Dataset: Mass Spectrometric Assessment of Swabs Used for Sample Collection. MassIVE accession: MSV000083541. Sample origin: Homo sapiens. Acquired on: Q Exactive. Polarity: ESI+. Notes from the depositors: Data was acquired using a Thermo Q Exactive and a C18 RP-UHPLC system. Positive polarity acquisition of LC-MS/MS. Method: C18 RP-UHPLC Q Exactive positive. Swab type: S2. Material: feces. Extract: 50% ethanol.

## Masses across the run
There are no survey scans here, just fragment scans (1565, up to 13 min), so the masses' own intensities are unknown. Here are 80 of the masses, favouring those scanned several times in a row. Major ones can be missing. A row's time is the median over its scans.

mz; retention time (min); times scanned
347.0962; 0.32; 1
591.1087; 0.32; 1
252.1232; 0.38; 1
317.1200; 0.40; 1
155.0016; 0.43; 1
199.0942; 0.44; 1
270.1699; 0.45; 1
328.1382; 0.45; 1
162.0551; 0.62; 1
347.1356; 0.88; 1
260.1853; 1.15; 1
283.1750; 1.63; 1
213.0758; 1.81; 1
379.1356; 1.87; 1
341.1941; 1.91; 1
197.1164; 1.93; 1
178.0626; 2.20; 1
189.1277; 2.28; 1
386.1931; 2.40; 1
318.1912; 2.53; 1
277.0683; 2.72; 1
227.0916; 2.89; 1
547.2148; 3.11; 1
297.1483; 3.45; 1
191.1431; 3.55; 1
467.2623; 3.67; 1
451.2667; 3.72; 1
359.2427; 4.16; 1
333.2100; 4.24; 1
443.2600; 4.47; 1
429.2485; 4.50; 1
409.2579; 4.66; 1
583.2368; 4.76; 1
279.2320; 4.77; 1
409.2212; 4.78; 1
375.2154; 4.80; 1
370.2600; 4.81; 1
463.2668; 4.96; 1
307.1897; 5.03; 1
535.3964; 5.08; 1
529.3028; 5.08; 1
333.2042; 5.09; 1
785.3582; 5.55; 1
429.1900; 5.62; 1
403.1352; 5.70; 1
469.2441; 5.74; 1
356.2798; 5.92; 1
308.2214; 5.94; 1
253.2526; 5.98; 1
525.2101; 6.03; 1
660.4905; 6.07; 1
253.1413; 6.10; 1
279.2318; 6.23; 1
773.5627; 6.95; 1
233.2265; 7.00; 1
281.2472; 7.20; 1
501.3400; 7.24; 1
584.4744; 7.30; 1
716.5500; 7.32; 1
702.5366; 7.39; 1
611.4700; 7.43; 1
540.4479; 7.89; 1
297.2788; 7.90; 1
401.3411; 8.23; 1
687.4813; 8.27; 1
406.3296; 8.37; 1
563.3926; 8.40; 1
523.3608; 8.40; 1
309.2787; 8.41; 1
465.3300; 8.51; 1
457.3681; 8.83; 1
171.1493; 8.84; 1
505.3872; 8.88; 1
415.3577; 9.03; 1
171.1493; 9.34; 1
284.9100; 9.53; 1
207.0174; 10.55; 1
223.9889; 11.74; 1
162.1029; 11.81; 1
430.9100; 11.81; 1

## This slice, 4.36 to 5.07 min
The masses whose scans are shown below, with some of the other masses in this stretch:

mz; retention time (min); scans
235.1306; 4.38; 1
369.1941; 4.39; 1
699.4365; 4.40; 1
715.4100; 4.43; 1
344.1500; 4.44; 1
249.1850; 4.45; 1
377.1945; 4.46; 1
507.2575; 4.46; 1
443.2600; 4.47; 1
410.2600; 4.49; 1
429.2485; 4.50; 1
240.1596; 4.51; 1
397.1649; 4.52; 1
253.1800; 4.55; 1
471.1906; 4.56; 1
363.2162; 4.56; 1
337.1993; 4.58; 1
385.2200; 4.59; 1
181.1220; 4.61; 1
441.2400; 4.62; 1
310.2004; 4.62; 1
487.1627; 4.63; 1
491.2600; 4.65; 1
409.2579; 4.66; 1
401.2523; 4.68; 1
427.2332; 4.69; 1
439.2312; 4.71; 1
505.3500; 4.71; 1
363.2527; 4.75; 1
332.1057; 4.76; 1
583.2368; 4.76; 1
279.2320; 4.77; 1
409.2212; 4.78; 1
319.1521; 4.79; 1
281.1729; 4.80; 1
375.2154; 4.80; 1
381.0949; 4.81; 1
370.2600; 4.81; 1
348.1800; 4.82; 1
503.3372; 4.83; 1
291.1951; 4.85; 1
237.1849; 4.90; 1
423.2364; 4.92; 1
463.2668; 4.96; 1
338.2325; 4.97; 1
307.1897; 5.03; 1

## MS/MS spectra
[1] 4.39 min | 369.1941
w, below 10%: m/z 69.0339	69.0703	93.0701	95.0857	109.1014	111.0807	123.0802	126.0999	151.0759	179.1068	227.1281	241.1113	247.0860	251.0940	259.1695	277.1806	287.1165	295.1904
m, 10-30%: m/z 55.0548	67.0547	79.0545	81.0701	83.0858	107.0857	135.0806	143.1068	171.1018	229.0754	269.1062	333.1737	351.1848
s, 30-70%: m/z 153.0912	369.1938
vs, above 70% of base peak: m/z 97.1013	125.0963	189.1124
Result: Level 4: C16H33O7S+.
Peak formulas, by exact mass: 55.0548 C4H7+ | 67.0547 C5H7+ | 69.0339 C4H5O+ | 69.0703 C5H9+ | 79.0545 C6H7+ | 81.0701 C6H9+ | 83.0858 C6H11+ | 93.0701 C7H9+ | 95.0857 C7H11+ | 97.1013 C7H13+ | 107.0857 C8H11+ | 109.1014 C8H13+ | 111.0807 C7H11O+ | 125.0963 C8H13O+ | 135.0806 C9H11O+ | 143.1068 C8H15O2+ | 153.0912 C9H13O2+ | 171.1018 C9H15O3+ | 179.1068 C11H15O2+ | 189.1124 C9H17O4+ (C7H16O3S lost) | 229.0754 C7H17O6S+ (C9H16O lost) | 241.1113 C9H21O5S+ (C7H12O2 lost) | 269.1062 C10H21O6S+ (C6H12O lost) | 287.1165 C10H23O7S+ (C6H10 lost) | 333.1737 C16H29O5S+ (2 H2O lost) | 351.1848 C16H31O6S+ (H2O lost) | 369.1938 C16H33O7S+ precursor

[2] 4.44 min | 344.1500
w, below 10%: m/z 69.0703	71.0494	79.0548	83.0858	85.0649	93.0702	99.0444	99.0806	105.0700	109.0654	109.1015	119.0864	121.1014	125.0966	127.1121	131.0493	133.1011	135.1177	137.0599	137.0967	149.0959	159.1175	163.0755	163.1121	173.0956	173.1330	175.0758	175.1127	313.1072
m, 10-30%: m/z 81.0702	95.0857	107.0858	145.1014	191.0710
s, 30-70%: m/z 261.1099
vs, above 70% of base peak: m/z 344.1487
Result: Losses from the precursor: CH5N to 313.1072. Low-mass fragments fit 173.1330 C13H17+, 163.1121 C11H15O+, 159.1175 C12H15+, 145.1014 C11H13+, 137.0967 C9H13O+, 135.1177 C10H15+, 133.1011 C10H13+, 127.1121 C8H15O+, 125.0966 C8H13O+, 121.1014 C9H13+, 109.1015 C8H13+, 109.0654 C7H9O+, 107.0858 C8H11+, 105.0700 C8H9+, 99.0806 C6H11O+, 99.0444 C5H7O2+, 95.0857 C7H11+, 93.0702 C7H9+, 85.0649 C5H9O+, 83.0858 C6H11+, 81.0702 C6H9+, 79.0548 C6H7+, 71.0494 C4H7O+, 69.0703 C5H9+.

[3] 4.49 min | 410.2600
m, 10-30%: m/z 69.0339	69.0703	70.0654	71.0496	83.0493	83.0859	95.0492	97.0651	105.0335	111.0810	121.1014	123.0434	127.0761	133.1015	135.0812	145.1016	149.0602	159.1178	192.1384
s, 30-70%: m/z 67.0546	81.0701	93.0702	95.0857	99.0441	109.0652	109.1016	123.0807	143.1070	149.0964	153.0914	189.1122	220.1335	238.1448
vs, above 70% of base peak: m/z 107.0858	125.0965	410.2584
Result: Low-mass fragments fit 149.0964 C10H13O+, 145.1016 C11H13+, 143.1070 C8H15O2+, 135.0812 C9H11O+, 133.1015 C10H13+, 127.0761 C7H11O2+, 125.0965 C8H13O+, 123.0807 C8H11O+, 121.1014 C9H13+, 111.0810 C7H11O+, 109.1016 C8H13+, 109.0652 C7H9O+, 107.0858 C8H11+, 99.0441 C5H7O2+, 97.0651 C6H9O+, 95.0857 C7H11+, 95.0492 C6H7O+, 93.0702 C7H9+, 83.0859 C6H11+, 83.0493 C5H7O+, 81.0701 C6H9+, 71.0496 C4H7O+, 70.0654 C4H8N+, 69.0703 C5H9+, 69.0339 C4H5O+, 67.0546 C5H7+.

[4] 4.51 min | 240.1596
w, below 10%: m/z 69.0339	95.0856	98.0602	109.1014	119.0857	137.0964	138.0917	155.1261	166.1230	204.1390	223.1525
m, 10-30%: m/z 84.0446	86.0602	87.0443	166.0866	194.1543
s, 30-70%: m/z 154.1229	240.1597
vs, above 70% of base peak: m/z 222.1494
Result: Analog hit: a known compound | O=C(O)CCCNCCCc1ccccc1 | [M+H]+ | delta +18.0106 | +H2O. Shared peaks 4, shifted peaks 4. That gives C13H22NO3+. The link is tentative.
Peak formulas, by exact mass: 86.0602 C4H8NO+ (C9H14O2 lost) | 87.0443 C4H7O2+ (C9H15NO lost) | 98.0602 C5H8NO+ (C8H14O2 lost) | 119.0857 C9H11+ (C4H11NO3 lost) | 137.0964 C9H13O+ (C4H9NO2 lost) | 154.1229 C9H16NO+ (C4H6O2 lost) | 204.1390 C13H18NO+ (2 H2O lost) | 222.1494 C13H20NO2+ (H2O lost) | 240.1597 C13H22NO3+ precursor

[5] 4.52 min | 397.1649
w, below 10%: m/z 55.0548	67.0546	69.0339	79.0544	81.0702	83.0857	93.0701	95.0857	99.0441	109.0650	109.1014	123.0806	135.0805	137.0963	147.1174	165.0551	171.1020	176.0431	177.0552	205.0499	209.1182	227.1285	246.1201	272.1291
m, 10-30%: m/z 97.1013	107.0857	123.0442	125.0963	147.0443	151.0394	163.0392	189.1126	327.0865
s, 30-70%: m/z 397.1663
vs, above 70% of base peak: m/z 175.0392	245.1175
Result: Ion formula probably C23H25O6+. Estimated probability 0.56.
Peak formulas, by exact mass: 55.0548 C4H7+ | 67.0546 C5H7+ | 69.0339 C4H5O+ | 79.0544 C6H7+ | 81.0702 C6H9+ | 83.0857 C6H11+ | 93.0701 C7H9+ | 95.0857 C7H11+ | 97.1013 C7H13+ | 99.0441 C5H7O2+ | 107.0857 C8H11+ | 109.0650 C7H9O+ | 109.1014 C8H13+ | 123.0442 C7H7O2+ | 123.0806 C8H11O+ | 125.0963 C8H13O+ | 135.0805 C9H11O+ | 147.0443 C9H7O2+ | 151.0394 C8H7O3+ | 163.0392 C9H7O3+ | 165.0551 C9H9O3+ | 175.0392 C10H7O3+ | 177.0552 C10H9O3+ | 189.1126 C9H17O4+ | 205.0499 C11H9O4+ (C12H16O2 lost) | 209.1182 C12H17O3+ (C11H8O3 lost) | 227.1285 C12H19O4+ (C11H6O2 lost) | 245.1175 C15H17O3+ (C8H8O3 lost) | 327.0865 C18H15O6+ (C5H10 lost) | 397.1663 C23H25O6+ precursor

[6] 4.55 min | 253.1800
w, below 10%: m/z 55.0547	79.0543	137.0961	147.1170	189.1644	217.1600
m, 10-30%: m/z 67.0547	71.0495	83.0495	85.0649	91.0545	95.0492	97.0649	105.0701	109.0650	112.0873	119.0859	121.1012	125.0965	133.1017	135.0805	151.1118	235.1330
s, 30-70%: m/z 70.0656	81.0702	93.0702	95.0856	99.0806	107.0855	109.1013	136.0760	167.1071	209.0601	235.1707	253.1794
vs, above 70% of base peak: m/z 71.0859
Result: Losses from the precursor: H2O to 235.1707. Low-mass fragments fit 151.1118 C10H15O+, 147.1170 C11H15+, 137.0961 C9H13O+, 135.0805 C9H11O+, 133.1017 C10H13+, 125.0965 C8H13O+, 121.1012 C9H13+, 119.0859 C9H11+, 109.1013 C8H13+, 109.0650 C7H9O+, 107.0855 C8H11+, 105.0701 C8H9+, 99.0806 C6H11O+, 97.0649 C6H9O+, 95.0856 C7H11+, 95.0492 C6H7O+, 93.0702 C7H9+, 91.0545 C7H7+, 85.0649 C5H9O+, 83.0495 C5H7O+, 81.0702 C6H9+, 79.0543 C6H7+, 71.0859 C5H11+, 71.0495 C4H7O+, 67.0547 C5H7+, 55.0547 C4H7+.

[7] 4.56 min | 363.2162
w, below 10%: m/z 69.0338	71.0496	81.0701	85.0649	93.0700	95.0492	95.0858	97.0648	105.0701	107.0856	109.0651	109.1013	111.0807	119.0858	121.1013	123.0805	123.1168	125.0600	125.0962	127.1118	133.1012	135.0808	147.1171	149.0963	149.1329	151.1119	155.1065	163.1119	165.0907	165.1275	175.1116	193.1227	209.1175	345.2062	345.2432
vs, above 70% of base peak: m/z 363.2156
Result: Ion formula probably C21H31O5+. Estimated probability 0.74.
Peak formulas, by exact mass: 69.0338 C4H5O+ | 71.0496 C4H7O+ | 81.0701 C6H9+ | 85.0649 C5H9O+ | 93.0700 C7H9+ | 95.0492 C6H7O+ | 95.0858 C7H11+ | 97.0648 C6H9O+ | 105.0701 C8H9+ | 107.0856 C8H11+ | 109.0651 C7H9O+ | 109.1013 C8H13+ | 111.0807 C7H11O+ | 119.0858 C9H11+ | 121.1013 C9H13+ | 123.0805 C8H11O+ | 123.1168 C9H15+ | 125.0600 C7H9O2+ | 125.0962 C8H13O+ | 127.1118 C8H15O+ | 133.1012 C10H13+ | 135.0808 C9H11O+ | 147.1171 C11H15+ | 149.0963 C10H13O+ | 149.1329 C11H17+ | 151.1119 C10H15O+ | 155.1065 C9H15O2+ | 163.1119 C11H15O+ | 165.0907 C10H13O2+ (C11H18O3 lost) | 165.1275 C11H17O+ (C10H14O4 lost) | 175.1116 C12H15O+ (C9H16O4 lost) | 193.1227 C12H17O2+ (C9H14O3 lost) | 209.1175 C12H17O3+ (C9H14O2 lost) | 345.2062 C21H29O4+ (H2O lost) | 363.2156 C21H31O5+ precursor

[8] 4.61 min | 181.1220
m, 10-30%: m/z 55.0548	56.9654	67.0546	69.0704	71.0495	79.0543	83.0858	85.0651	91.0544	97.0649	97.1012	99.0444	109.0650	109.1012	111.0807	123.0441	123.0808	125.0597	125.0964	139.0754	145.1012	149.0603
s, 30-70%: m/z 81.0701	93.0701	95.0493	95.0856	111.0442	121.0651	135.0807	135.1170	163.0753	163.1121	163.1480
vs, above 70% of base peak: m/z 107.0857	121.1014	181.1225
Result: Level 3: C11H16O2 | [M+H]+ | Dihydroactinidiolide or isomer | CC12CCCC(C)(C)C1=CC(=O)O2. Class: Organoheterocyclic compounds > Benzofurans.
Peak formulas, by exact mass: 55.0548 C4H7+ (C7H10O2 lost) | 67.0546 C5H7+ (C6H10O2 lost) | 69.0704 C5H9+ (C6H8O2 lost) | 79.0543 C6H7+ (C5H10O2 lost) | 81.0701 C6H9+ (C5H8O2 lost) | 91.0544 C7H7+ (C4H10O2 lost) | 93.0701 C7H9+ (C4H8O2 lost) | 95.0493 C6H7O+ (C5H10O lost) | 95.0856 C7H11+ (C4H6O2 lost) | 97.0649 C6H9O+ (C5H8O lost) | 107.0857 C8H11+ (C3H6O2 lost) | 109.1012 C8H13+ (C3H4O2 lost) | 111.0807 C7H11O+ (C4H6O lost) | 121.0651 C8H9O+ (C3H8O lost) | 121.1014 C9H13+ (C2H4O2 lost) | 123.0808 C8H11O+ (C3H6O lost) | 125.0597 C7H9O2+ (C4H8 lost) | 135.1170 C10H15+ (CH2O2 lost) | 139.0754 C8H11O2+ (C3H6 lost) | 145.1012 C11H13+ (2 H2O lost) | 163.1121 C11H15O+ (H2O lost) | 181.1225 C11H17O2+ precursor

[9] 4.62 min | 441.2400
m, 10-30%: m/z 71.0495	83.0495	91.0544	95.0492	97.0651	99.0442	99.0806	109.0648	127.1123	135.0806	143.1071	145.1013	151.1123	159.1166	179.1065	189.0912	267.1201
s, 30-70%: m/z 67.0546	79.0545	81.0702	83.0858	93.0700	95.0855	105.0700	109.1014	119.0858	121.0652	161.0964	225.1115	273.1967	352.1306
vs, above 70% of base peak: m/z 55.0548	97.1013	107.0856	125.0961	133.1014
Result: Ranked ion formulas (unconfirmed): C25H33N2O5+ 0.08. Low-mass fragments fit 159.1166 C12H15+, 151.1123 C10H15O+, 145.1013 C11H13+, 143.1071 C8H15O2+, 135.0806 C9H11O+, 133.1014 C10H13+, 127.1123 C8H15O+, 125.0961 C8H13O+, 121.0652 C8H9O+, 119.0858 C9H11+, 109.1014 C8H13+, 109.0648 C7H9O+, 107.0856 C8H11+, 105.0700 C8H9+, 99.0806 C6H11O+, 99.0442 C5H7O2+, 97.1013 C7H13+, 97.0651 C6H9O+, 95.0855 C7H11+, 95.0492 C6H7O+, 93.0700 C7H9+, 91.0544 C7H7+, 83.0858 C6H11+, 83.0495 C5H7O+, 81.0702 C6H9+, 79.0545 C6H7+, 71.0495 C4H7O+, 67.0546 C5H7+, 55.0548 C4H7+. Commonly read as 91.0544 (benzyl or tropylium), though other structures fit.

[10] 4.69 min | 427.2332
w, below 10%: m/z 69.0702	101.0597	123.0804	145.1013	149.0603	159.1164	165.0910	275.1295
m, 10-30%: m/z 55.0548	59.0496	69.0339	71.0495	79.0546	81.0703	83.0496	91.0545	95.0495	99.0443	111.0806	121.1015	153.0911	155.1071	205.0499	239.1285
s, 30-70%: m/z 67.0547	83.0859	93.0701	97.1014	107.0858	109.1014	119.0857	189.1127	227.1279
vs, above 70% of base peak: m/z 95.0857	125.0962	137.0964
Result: Precursor ion composition C22H35O8+; no structure assigned.
Peak formulas, by exact mass: 55.0548 C4H7+ | 59.0496 C3H7O+ | 67.0547 C5H7+ | 69.0339 C4H5O+ | 69.0702 C5H9+ | 71.0495 C4H7O+ | 79.0546 C6H7+ | 81.0703 C6H9+ | 83.0496 C5H7O+ | 83.0859 C6H11+ | 91.0545 C7H7+ | 93.0701 C7H9+ | 95.0495 C6H7O+ | 95.0857 C7H11+ | 97.1014 C7H13+ | 99.0443 C5H7O2+ | 101.0597 C5H9O2+ | 107.0858 C8H11+ | 109.1014 C8H13+ | 111.0806 C7H11O+ | 119.0857 C9H11+ | 121.1015 C9H13+ | 123.0804 C8H11O+ | 125.0962 C8H13O+ | 137.0964 C9H13O+ | 145.1013 C11H13+ | 149.0603 C9H9O2+ | 153.0911 C9H13O2+ | 155.1071 C9H15O2+ | 159.1164 C12H15+ | 165.0910 C10H13O2+ | 189.1127 C9H17O4+ | 205.0499 C11H9O4+ | 227.1279 C12H19O4+ | 239.1285 C13H19O4+ (C9H16O4 lost)

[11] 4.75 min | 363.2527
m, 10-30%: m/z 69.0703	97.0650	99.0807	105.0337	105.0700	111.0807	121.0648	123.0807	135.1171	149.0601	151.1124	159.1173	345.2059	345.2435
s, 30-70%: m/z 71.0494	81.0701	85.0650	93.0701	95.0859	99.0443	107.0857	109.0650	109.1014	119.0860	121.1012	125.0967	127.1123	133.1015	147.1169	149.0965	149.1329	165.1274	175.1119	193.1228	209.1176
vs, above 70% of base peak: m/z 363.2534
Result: Composition C22H35O4+; not identified further. Estimated probability 1.00. Likely class: Prenol lipids.
Peak formulas, by exact mass: 69.0703 C5H9+ | 71.0494 C4H7O+ | 81.0701 C6H9+ | 85.0650 C5H9O+ | 93.0701 C7H9+ | 95.0859 C7H11+ | 97.0650 C6H9O+ | 99.0443 C5H7O2+ | 99.0807 C6H11O+ | 105.0337 C7H5O+ | 105.0700 C8H9+ | 107.0857 C8H11+ | 109.0650 C7H9O+ | 109.1014 C8H13+ | 111.0807 C7H11O+ | 119.0860 C9H11+ | 121.0648 C8H9O+ | 121.1012 C9H13+ | 123.0807 C8H11O+ | 125.0967 C8H13O+ | 127.1123 C8H15O+ | 133.1015 C10H13+ | 135.1171 C10H15+ | 147.1169 C11H15+ | 149.0601 C9H9O2+ | 149.0965 C10H13O+ | 149.1329 C11H17+ | 151.1124 C10H15O+ | 159.1173 C12H15+ | 165.1274 C11H17O+ (C11H18O3 lost) | 175.1119 C12H15O+ (C10H20O3 lost) | 193.1228 C12H17O2+ (C10H18O2 lost) | 209.1176 C12H17O3+ (C10H18O lost) | 345.2435 C22H33O3+ (H2O lost) | 363.2534 C22H35O4+ precursor

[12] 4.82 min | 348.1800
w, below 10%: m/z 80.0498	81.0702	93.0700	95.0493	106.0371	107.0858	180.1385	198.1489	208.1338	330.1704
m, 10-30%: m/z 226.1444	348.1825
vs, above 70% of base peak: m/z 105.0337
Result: Composition C19H26NO5+; not identified further. Estimated probability 1.00. Likely class: Benzene and substituted derivatives.
Peak formulas, by exact mass: 105.0337 C7H5O+ | 208.1338 C12H18NO2+ (C7H8O3 lost) | 226.1444 C12H20NO3+ (C7H6O2 lost) | 330.1704 C19H24NO4+ (H2O lost) | 348.1825 C19H26NO5+ precursor

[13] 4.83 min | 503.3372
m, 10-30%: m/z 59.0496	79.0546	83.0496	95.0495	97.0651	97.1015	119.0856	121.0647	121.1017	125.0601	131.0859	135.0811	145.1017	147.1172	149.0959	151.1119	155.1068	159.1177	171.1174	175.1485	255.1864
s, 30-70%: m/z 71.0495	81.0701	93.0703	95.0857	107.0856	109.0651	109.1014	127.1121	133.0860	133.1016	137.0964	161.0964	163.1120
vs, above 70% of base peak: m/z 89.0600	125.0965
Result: Ion formula probably C30H47O6+. Estimated probability 0.81.
Peak formulas, by exact mass: 59.0496 C3H7O+ | 71.0495 C4H7O+ | 79.0546 C6H7+ | 81.0701 C6H9+ | 83.0496 C5H7O+ | 93.0703 C7H9+ | 95.0495 C6H7O+ | 95.0857 C7H11+ | 97.0651 C6H9O+ | 97.1015 C7H13+ | 107.0856 C8H11+ | 109.0651 C7H9O+ | 109.1014 C8H13+ | 119.0856 C9H11+ | 121.0647 C8H9O+ | 121.1017 C9H13+ | 125.0601 C7H9O2+ | 125.0965 C8H13O+ | 127.1121 C8H15O+ | 131.0859 C10H11+ | 133.1016 C10H13+ | 135.0811 C9H11O+ | 137.0964 C9H13O+ | 145.1017 C11H13+ | 147.1172 C11H15+ | 149.0959 C10H13O+ | 151.1119 C10H15O+ | 155.1068 C9H15O2+ | 159.1177 C12H15+ | 161.0964 C11H13O+ | 163.1120 C11H15O+ | 171.1174 C13H15+ | 175.1485 C13H19+

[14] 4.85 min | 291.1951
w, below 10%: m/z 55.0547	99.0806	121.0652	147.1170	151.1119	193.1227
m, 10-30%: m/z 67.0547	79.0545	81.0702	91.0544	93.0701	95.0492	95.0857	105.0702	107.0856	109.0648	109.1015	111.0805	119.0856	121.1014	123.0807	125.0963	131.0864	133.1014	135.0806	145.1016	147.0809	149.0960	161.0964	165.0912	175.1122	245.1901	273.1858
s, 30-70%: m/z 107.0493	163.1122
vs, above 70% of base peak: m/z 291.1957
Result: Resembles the [M+H-H2O]+ spectrum of FA 18:4;O (m/z 275.2006); the precursor differs by +O. 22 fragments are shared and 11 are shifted. Ion formula C18H27O3+. Treat the relationship as a lead only.
Peak formulas, by exact mass: 55.0547 C4H7+ | 67.0547 C5H7+ | 79.0545 C6H7+ | 81.0702 C6H9+ | 91.0544 C7H7+ | 93.0701 C7H9+ (C11H18O3 lost) | 95.0492 C6H7O+ (C12H20O2 lost) | 95.0857 C7H11+ (C11H16O3 lost) | 99.0806 C6H11O+ (C12H16O2 lost) | 105.0702 C8H9+ (C10H18O3 lost) | 107.0493 C7H7O+ (C11H20O2 lost) | 107.0856 C8H11+ (C10H16O3 lost) | 109.0648 C7H9O+ (C11H18O2 lost) | 109.1015 C8H13+ (C10H14O3 lost) | 111.0805 C7H11O+ (C11H16O2 lost) | 119.0856 C9H11+ (C9H16O3 lost) | 121.0652 C8H9O+ (C10H18O2 lost) | 121.1014 C9H13+ (C9H14O3 lost) | 123.0807 C8H11O+ (C10H16O2 lost) | 125.0963 C8H13O+ (C10H14O2 lost) | 131.0864 C10H11+ (C8H16O3 lost) | 133.1014 C10H13+ (C8H14O3 lost) | 135.0806 C9H11O+ (C9H16O2 lost) | 145.1016 C11H13+ (C7H14O3 lost) | 147.0809 C10H11O+ (C8H16O2 lost) | 147.1170 C11H15+ (C7H12O3 lost) | 149.0960 C10H13O+ (C8H14O2 lost) | 151.1119 C10H15O+ (C8H12O2 lost) | 161.0964 C11H13O+ (C7H14O2 lost) | 163.1122 C11H15O+ (C7H12O2 lost) | 165.0912 C10H13O2+ (C8H14O lost) | 175.1122 C12H15O+ (C6H12O2 lost) | 245.1901 C17H25O+ (CH2O2 lost) | 273.1858 C18H25O2+ (H2O lost) | 291.1957 C18H27O3+ precursor

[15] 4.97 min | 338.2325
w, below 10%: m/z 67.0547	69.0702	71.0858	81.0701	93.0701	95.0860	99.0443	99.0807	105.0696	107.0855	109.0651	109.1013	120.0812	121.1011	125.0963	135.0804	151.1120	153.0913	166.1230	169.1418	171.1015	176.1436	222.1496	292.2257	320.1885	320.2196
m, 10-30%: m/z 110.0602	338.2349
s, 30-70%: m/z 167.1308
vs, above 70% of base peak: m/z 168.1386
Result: Composition C19H32NO4+; not identified further. Estimated probability 0.98.
Peak formulas, by exact mass: 67.0547 C5H7+ | 71.0858 C5H11+ | 81.0701 C6H9+ | 93.0701 C7H9+ | 95.0860 C7H11+ | 99.0807 C6H11O+ | 107.0855 C8H11+ | 109.1013 C8H13+ | 110.0602 C6H8NO+ | 121.1011 C9H13+ | 125.0963 C8H13O+ | 135.0804 C9H11O+ | 153.0913 C9H13O2+ (C10H19NO2 lost) | 166.1230 C10H16NO+ (C9H16O3 lost) | 168.1386 C10H18NO+ (C9H14O3 lost) | 171.1015 C9H15O3+ (C10H17NO lost) | 176.1436 C12H18N+ (C7H14O4 lost) | 222.1496 C13H20NO2+ (C6H12O2 lost) | 338.2349 C19H32NO4+ precursor

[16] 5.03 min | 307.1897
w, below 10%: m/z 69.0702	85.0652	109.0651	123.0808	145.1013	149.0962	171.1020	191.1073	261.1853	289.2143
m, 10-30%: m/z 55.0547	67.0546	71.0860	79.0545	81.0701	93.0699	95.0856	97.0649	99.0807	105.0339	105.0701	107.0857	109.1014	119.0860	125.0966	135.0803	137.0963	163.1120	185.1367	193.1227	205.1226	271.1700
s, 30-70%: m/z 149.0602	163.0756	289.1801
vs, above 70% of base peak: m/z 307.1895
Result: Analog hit: FA 18:2;O3 | [M+H-2H2O]+ | delta +13.9793 | +O -H2. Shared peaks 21, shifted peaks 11. That gives C18H27O4+. The link is tentative.
Peak formulas, by exact mass: 55.0547 C4H7+ | 67.0546 C5H7+ | 69.0702 C5H9+ | 79.0545 C6H7+ | 81.0701 C6H9+ | 93.0699 C7H9+ | 95.0856 C7H11+ | 97.0649 C6H9O+ | 105.0339 C7H5O+ | 105.0701 C8H9+ | 107.0857 C8H11+ | 109.0651 C7H9O+ (C11H18O3 lost) | 109.1014 C8H13+ (C10H14O4 lost) | 119.0860 C9H11+ (C9H16O4 lost) | 123.0808 C8H11O+ (C10H16O3 lost) | 125.0966 C8H13O+ (C10H14O3 lost) | 135.0803 C9H11O+ (C9H16O3 lost) | 137.0963 C9H13O+ (C9H14O3 lost) | 145.1013 C11H13+ (C7H14O4 lost) | 149.0602 C9H9O2+ (C9H18O2 lost) | 149.0962 C10H13O+ (C8H14O3 lost) | 163.0756 C10H11O2+ (C8H16O2 lost) | 163.1120 C11H15O+ (C7H12O3 lost) | 261.1853 C17H25O2+ (CH2O2 lost) | 271.1700 C18H23O2+ (2 H2O lost) | 289.1801 C18H25O3+ (H2O lost) | 307.1895 C18H27O4+ precursor

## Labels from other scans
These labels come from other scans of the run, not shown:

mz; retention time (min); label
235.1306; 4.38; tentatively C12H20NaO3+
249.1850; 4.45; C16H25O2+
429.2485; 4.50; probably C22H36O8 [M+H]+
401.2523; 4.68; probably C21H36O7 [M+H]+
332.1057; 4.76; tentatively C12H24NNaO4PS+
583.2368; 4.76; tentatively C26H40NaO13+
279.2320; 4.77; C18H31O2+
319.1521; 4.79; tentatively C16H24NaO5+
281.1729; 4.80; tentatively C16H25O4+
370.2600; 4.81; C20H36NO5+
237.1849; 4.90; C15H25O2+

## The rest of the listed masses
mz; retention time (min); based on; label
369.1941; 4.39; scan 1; C16H33O7S+
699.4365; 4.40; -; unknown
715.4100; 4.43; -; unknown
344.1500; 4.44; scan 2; unknown
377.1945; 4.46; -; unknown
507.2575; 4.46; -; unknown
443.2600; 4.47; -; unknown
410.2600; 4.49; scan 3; unknown
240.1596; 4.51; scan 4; C13H22NO3+
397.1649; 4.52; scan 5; tentatively C23H25O6+
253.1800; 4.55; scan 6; unknown
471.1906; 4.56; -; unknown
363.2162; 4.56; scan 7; tentatively C21H31O5+
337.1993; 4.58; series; probably an ethoxylated polymer, one of a series 44.026 Da apart in neutral mass
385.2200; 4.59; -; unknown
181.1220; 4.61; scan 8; tentatively Dihydroactinidiolide or an isomer, C11H16O2 [M+H]+
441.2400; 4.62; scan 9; unknown
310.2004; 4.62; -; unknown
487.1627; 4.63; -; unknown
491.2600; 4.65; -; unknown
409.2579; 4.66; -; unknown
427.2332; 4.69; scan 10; C22H35O8+
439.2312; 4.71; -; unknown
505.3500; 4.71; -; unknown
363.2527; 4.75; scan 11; C22H35O4+
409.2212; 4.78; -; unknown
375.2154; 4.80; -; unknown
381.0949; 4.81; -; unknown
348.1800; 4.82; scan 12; C19H26NO5+
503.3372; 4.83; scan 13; tentatively C30H47O6+
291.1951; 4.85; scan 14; C18H27O3+
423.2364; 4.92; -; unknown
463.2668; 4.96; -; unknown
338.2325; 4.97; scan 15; C19H32NO4+
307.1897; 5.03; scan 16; C18H27O4+